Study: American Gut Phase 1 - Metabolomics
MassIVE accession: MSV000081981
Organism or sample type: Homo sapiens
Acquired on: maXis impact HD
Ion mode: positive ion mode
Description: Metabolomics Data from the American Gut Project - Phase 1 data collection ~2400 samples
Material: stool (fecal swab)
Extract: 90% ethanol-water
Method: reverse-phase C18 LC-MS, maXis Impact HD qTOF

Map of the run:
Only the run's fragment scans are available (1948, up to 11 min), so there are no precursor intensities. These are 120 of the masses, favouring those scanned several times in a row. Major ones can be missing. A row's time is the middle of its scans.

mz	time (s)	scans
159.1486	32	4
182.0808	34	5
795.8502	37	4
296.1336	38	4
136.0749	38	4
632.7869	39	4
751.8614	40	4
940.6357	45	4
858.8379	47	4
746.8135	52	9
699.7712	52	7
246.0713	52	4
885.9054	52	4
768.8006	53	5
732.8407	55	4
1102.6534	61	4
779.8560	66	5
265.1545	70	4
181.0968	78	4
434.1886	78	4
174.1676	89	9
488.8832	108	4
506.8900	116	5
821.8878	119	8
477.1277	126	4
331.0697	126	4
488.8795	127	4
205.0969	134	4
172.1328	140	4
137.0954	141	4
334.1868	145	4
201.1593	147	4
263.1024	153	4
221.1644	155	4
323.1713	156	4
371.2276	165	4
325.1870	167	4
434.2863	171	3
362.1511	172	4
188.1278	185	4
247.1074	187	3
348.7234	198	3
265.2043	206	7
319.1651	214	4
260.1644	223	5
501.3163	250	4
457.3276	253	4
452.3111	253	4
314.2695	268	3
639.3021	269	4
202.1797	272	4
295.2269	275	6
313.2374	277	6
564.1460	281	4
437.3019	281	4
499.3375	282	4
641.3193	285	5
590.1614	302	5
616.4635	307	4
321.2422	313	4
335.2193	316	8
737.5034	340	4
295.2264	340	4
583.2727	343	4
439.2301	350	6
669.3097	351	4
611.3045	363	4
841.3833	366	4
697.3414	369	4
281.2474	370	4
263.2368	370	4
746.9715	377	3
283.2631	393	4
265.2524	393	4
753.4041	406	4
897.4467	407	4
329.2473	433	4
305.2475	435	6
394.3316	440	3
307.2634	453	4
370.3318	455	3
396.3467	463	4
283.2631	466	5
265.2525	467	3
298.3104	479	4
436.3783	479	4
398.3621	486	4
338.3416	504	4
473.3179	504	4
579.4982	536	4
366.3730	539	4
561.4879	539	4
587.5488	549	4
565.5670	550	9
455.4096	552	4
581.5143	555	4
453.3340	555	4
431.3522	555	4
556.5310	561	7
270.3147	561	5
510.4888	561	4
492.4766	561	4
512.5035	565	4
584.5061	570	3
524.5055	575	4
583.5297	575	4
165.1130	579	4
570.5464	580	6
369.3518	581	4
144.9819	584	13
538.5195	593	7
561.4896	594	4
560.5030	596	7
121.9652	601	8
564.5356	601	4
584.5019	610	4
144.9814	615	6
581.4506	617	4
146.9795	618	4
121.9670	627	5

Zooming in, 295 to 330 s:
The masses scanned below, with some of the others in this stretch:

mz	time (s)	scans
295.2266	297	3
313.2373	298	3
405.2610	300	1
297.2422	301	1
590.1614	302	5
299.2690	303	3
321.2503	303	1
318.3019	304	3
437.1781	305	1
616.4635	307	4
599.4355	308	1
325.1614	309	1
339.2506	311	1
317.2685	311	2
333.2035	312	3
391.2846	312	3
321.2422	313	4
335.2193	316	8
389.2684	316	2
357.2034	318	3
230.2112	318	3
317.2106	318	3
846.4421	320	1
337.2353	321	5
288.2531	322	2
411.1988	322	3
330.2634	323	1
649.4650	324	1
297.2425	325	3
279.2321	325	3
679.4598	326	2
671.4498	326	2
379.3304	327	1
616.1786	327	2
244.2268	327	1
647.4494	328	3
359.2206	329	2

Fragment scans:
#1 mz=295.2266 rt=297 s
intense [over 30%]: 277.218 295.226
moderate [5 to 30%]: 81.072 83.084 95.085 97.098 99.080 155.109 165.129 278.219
The ion is C18H31O3+.

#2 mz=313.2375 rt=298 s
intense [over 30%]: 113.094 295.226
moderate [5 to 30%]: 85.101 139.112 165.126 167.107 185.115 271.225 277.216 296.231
Ion formula probably C18H33O4+.

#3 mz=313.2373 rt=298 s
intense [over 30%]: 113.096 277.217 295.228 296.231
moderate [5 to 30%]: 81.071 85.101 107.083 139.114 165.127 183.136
Ion formula probably C18H33O4+.

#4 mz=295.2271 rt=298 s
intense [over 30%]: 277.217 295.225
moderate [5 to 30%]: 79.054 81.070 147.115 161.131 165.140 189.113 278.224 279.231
The ion is C18H31O3+.

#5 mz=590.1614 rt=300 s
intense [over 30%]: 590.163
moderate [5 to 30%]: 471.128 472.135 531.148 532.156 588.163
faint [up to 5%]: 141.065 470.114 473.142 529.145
Ranked ion formulas (unconfirmed): C26H28N3O13+ 0.10. Low-mass fragments fit 141.065 C6H9N2O2+.

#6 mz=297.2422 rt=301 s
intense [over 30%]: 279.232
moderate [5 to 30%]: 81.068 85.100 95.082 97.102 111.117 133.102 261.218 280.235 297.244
The ion is C18H33O3+.

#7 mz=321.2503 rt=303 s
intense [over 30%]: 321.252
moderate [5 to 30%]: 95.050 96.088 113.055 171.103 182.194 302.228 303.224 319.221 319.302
Ion formula probably C17H34N2NaO2+. This ion alone may not settle the call.

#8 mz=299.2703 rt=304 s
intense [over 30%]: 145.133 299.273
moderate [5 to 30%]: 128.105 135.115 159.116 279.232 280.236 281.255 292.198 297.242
Low-mass fragments fit 145.133 C7H17N2O+, 135.115 C10H15+.

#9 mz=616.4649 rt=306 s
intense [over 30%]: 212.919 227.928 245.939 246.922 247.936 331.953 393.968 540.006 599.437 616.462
Ion formula probably C30H66NO11+. A better scan would help confirm this. Much of the strong signal is not assigned to this ion.

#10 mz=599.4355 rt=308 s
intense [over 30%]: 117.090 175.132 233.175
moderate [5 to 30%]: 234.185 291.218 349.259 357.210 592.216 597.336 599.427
Tentatively PPG (10), CC(O)COC(C)COC(C)COC(C)COC(C)COC(C)COC(C)COC(C)COC(C)COC(C)CO (C30H62O11, [M+H]+). Class: Organooxygen compounds.
Ranked candidates for C30H62O11 [M+H]+:
  PPG (10), CC(O)COC(C)COC(C)COC(C)COC(C)COC(C)COC(C)COC(C)COC(C)COC(C)CO 51%
  CC(O)COC(C)COC(C)COC(C)COC(C)COCC(C)OCC(C)OCC(C)OCC(C)OCC(C)O 17%
  other 32%

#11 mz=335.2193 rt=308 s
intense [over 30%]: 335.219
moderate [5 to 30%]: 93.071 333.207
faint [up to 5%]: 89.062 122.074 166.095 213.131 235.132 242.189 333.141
Ion formula probably C20H31O4+. A better scan would help confirm this.

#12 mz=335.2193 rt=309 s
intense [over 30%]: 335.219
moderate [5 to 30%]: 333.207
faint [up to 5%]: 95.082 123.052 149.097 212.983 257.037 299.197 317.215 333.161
Ion formula probably C20H31O4+. A better scan would help confirm this.

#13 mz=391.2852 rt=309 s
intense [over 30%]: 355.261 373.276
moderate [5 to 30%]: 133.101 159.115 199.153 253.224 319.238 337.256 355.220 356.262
The ion is C24H39O4+.

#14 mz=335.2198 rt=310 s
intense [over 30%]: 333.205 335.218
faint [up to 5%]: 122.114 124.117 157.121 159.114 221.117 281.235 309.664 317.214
Ion formula probably C20H31O4+. A better scan would help confirm this.

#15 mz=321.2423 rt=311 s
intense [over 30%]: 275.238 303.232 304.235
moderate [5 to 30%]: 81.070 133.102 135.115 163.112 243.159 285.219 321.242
The ion is C20H33O3+.

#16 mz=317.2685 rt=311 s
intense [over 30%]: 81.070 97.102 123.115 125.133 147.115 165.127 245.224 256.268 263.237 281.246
Ion formula probably C18H37O4+.

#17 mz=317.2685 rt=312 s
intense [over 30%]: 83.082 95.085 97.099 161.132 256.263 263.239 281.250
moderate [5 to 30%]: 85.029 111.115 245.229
Ion formula probably C18H37O4+. Much of the strong signal is not assigned to this ion.

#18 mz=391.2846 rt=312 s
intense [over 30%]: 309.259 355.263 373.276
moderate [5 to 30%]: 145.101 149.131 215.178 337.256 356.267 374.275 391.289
The ion is C24H39O4+. A better scan would help confirm this.

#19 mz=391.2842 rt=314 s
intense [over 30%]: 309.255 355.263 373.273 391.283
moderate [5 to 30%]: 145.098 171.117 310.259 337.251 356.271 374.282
[M+H]+ of C24H38O4. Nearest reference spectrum 12-Ketolithocholic acid, CC(CCC(=O)O)C1CCC2C3CCC4CC(O)CCC4(C)C3CC(=O)C12C; the fit is partial, so an isomer is as likely. Class: Steroids and steroid derivatives.

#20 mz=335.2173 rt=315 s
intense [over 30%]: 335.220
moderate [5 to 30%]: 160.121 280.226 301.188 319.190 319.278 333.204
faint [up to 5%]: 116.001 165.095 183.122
Ion formula probably C18H32NaO4+. A better scan would help confirm this.

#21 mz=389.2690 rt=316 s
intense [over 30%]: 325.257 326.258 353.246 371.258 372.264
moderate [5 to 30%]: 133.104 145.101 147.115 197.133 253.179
C24H37O4+; most likely C24H36O4 as [M+H]+. No structure assigned. Class: Steroids and steroid derivatives.
Ranked candidates for C24H36O4 [M+H]+:
  3,12-Diketocholanic acid, CC(CCC(=O)O)C1CCC2C3CCC4CC(=O)CCC4(C)C3CC(=O)C12C 40%
  9(11),(5beta)-Cholenic acid-3alpha-ol-12-one, CC(CCC(=O)O)C1CCC2C3CCC4CC(O)CCC4(C)C3=CC(=O)C12C 10%
  3alpha-Hydroxy-12-oxo-5beta-chol-8(14)-en-24-oic Acid, CC(CCC(=O)O)C1CCC2=C3CCC4CC(O)CCC4(C)C3CC(=O)C21C 6%
  3,11-Dioxo-5beta-cholan-24-oic Acid, CC(CCC(=O)O)C1CCC2C3CCC4CC(=O)CCC4(C)C3C(=O)CC12C 4%
  7,12-Dioxo-5beta-cholan-24-oic acid, CC(CCC(=O)O)C1CCC2C3C(=O)CC4CCCCC4(C)C3CC(=O)C12C 4%
  other 36%

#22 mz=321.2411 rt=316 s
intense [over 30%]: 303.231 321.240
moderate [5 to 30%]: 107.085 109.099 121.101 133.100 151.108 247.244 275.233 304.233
The ion is C20H33O3+.

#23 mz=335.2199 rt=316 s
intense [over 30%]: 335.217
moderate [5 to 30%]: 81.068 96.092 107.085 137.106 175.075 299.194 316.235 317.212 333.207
Low-mass fragments fit 137.106 C8H13N2+, 107.085 C8H11+.

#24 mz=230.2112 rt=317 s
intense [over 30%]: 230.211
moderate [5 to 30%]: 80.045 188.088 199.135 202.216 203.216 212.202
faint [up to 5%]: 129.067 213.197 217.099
Ion formula probably C13H28NO2+.

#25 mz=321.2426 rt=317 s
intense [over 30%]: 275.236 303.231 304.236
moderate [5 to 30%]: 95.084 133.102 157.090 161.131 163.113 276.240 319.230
The ion is C20H33O3+.

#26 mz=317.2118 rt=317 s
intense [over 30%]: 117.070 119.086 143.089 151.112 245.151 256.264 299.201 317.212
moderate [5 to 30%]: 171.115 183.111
Losses from the precursor: H2O to 299.201. Low-mass fragments fit 151.112 C10H15O+, 117.070 C9H9+.

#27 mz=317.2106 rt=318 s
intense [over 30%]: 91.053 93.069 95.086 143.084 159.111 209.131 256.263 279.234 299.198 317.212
The ion is C20H29O3+.

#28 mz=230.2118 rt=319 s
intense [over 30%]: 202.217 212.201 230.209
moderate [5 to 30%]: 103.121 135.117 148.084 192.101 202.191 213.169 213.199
Ion formula probably C13H28NO2+.

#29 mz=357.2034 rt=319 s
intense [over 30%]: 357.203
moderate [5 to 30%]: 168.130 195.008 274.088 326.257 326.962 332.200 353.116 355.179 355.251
Ion formula probably C20H30NaO4+. This ion alone may not settle the call.

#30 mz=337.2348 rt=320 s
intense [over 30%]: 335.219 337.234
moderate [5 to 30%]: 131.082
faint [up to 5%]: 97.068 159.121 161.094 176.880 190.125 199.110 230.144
Ion formula probably C20H33O4+. A better scan would help confirm this.

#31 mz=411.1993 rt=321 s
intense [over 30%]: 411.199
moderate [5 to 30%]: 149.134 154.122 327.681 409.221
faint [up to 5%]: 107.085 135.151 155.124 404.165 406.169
Ion formula probably C19H32NaO8+. A better scan would help confirm this.

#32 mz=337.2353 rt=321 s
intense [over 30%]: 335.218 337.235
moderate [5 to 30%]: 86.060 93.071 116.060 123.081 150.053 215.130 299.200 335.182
Ion formula probably C20H33O4+. A better scan would help confirm this.

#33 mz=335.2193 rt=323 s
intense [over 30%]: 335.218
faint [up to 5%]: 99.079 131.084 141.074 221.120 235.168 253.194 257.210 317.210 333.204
Ion formula probably C20H31O4+. A better scan would help confirm this.

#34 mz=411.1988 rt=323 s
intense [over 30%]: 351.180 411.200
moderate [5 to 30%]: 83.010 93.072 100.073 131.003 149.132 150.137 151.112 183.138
Ion formula probably C19H32NaO8+.

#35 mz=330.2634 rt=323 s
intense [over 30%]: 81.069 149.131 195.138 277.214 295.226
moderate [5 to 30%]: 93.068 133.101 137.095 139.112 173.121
The ion is C18H36NO4+.

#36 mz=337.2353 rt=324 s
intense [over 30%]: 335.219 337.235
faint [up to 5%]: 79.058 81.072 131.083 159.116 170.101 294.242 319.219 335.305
Ion formula probably C20H33O4+. A better scan would help confirm this.

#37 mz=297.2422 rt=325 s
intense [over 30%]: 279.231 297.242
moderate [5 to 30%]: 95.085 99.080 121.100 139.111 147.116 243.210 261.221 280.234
C18H33O3+; most likely C18H32O3 as [M+H]+. No structure assigned. Class: Fatty Acyls.

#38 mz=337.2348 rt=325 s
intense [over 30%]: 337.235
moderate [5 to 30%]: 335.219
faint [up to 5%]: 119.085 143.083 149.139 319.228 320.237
Ion formula probably C20H33O4+. A better scan would help confirm this.

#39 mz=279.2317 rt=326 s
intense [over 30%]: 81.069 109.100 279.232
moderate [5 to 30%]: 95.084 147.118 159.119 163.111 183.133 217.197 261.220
The ion is C18H31O2+.

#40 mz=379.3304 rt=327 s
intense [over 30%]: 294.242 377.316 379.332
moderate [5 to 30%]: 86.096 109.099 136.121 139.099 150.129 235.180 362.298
Low-mass fragments fit 86.096 C5H12N+. Commonly read as 86.096 (leucine or isoleucine immonium), though other structures fit.

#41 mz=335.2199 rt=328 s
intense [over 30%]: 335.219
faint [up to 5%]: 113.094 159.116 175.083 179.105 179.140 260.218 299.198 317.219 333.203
Ion formula probably C20H31O4+. A better scan would help confirm this.

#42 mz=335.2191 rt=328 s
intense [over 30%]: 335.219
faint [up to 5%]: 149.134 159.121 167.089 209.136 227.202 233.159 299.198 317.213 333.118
Ion formula probably C18H32NaO4+.

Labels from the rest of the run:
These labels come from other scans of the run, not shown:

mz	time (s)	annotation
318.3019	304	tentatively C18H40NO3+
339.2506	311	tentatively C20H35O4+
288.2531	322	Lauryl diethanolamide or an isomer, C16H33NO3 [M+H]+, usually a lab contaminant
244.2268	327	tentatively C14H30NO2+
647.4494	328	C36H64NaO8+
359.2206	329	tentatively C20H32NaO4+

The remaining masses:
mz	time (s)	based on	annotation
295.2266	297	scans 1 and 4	probably C18H31O3+
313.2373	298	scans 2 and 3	tentatively C18H33O4+
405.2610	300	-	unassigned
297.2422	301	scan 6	C18H33O3+
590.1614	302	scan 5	unassigned
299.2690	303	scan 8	unassigned
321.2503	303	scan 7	tentatively C17H34N2NaO2+
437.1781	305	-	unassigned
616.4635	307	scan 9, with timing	probably [M+NH4]+ of the molecule that gives 599.4355 (tentatively PPG (10)), usually a lab contaminant
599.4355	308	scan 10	tentatively PPG (10), C30H62O11 [M+H]+, usually a lab contaminant
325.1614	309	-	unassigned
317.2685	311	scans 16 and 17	tentatively C18H37O4+
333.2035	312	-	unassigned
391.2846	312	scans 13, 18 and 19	tentatively 12-Ketolithocholic acid or an isomer, C24H38O4 [M+H]+
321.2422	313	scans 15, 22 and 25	probably C20H33O3+
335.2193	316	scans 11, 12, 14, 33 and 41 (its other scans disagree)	tentatively C20H31O4+
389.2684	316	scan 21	probably C24H36O4 [M+H]+
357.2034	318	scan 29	tentatively C20H30NaO4+
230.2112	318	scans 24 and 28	tentatively C13H28NO2+
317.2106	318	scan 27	probably C20H29O3+
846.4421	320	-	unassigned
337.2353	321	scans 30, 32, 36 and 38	tentatively C20H33O4+
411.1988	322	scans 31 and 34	tentatively C19H32NaO8+
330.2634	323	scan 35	C18H36NO4+
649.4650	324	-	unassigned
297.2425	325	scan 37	probably C18H32O3 [M+H]+
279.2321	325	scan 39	probably C18H31O2+
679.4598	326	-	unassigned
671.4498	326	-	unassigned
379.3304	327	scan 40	unassigned
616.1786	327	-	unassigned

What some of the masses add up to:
- At 308 s, 2 masses probably come from one molecule, tentatively PPG (10) (C30H62O11), usually a lab contaminant: 599.4355 [M+H]+ and 616.4635 [M+NH4]+.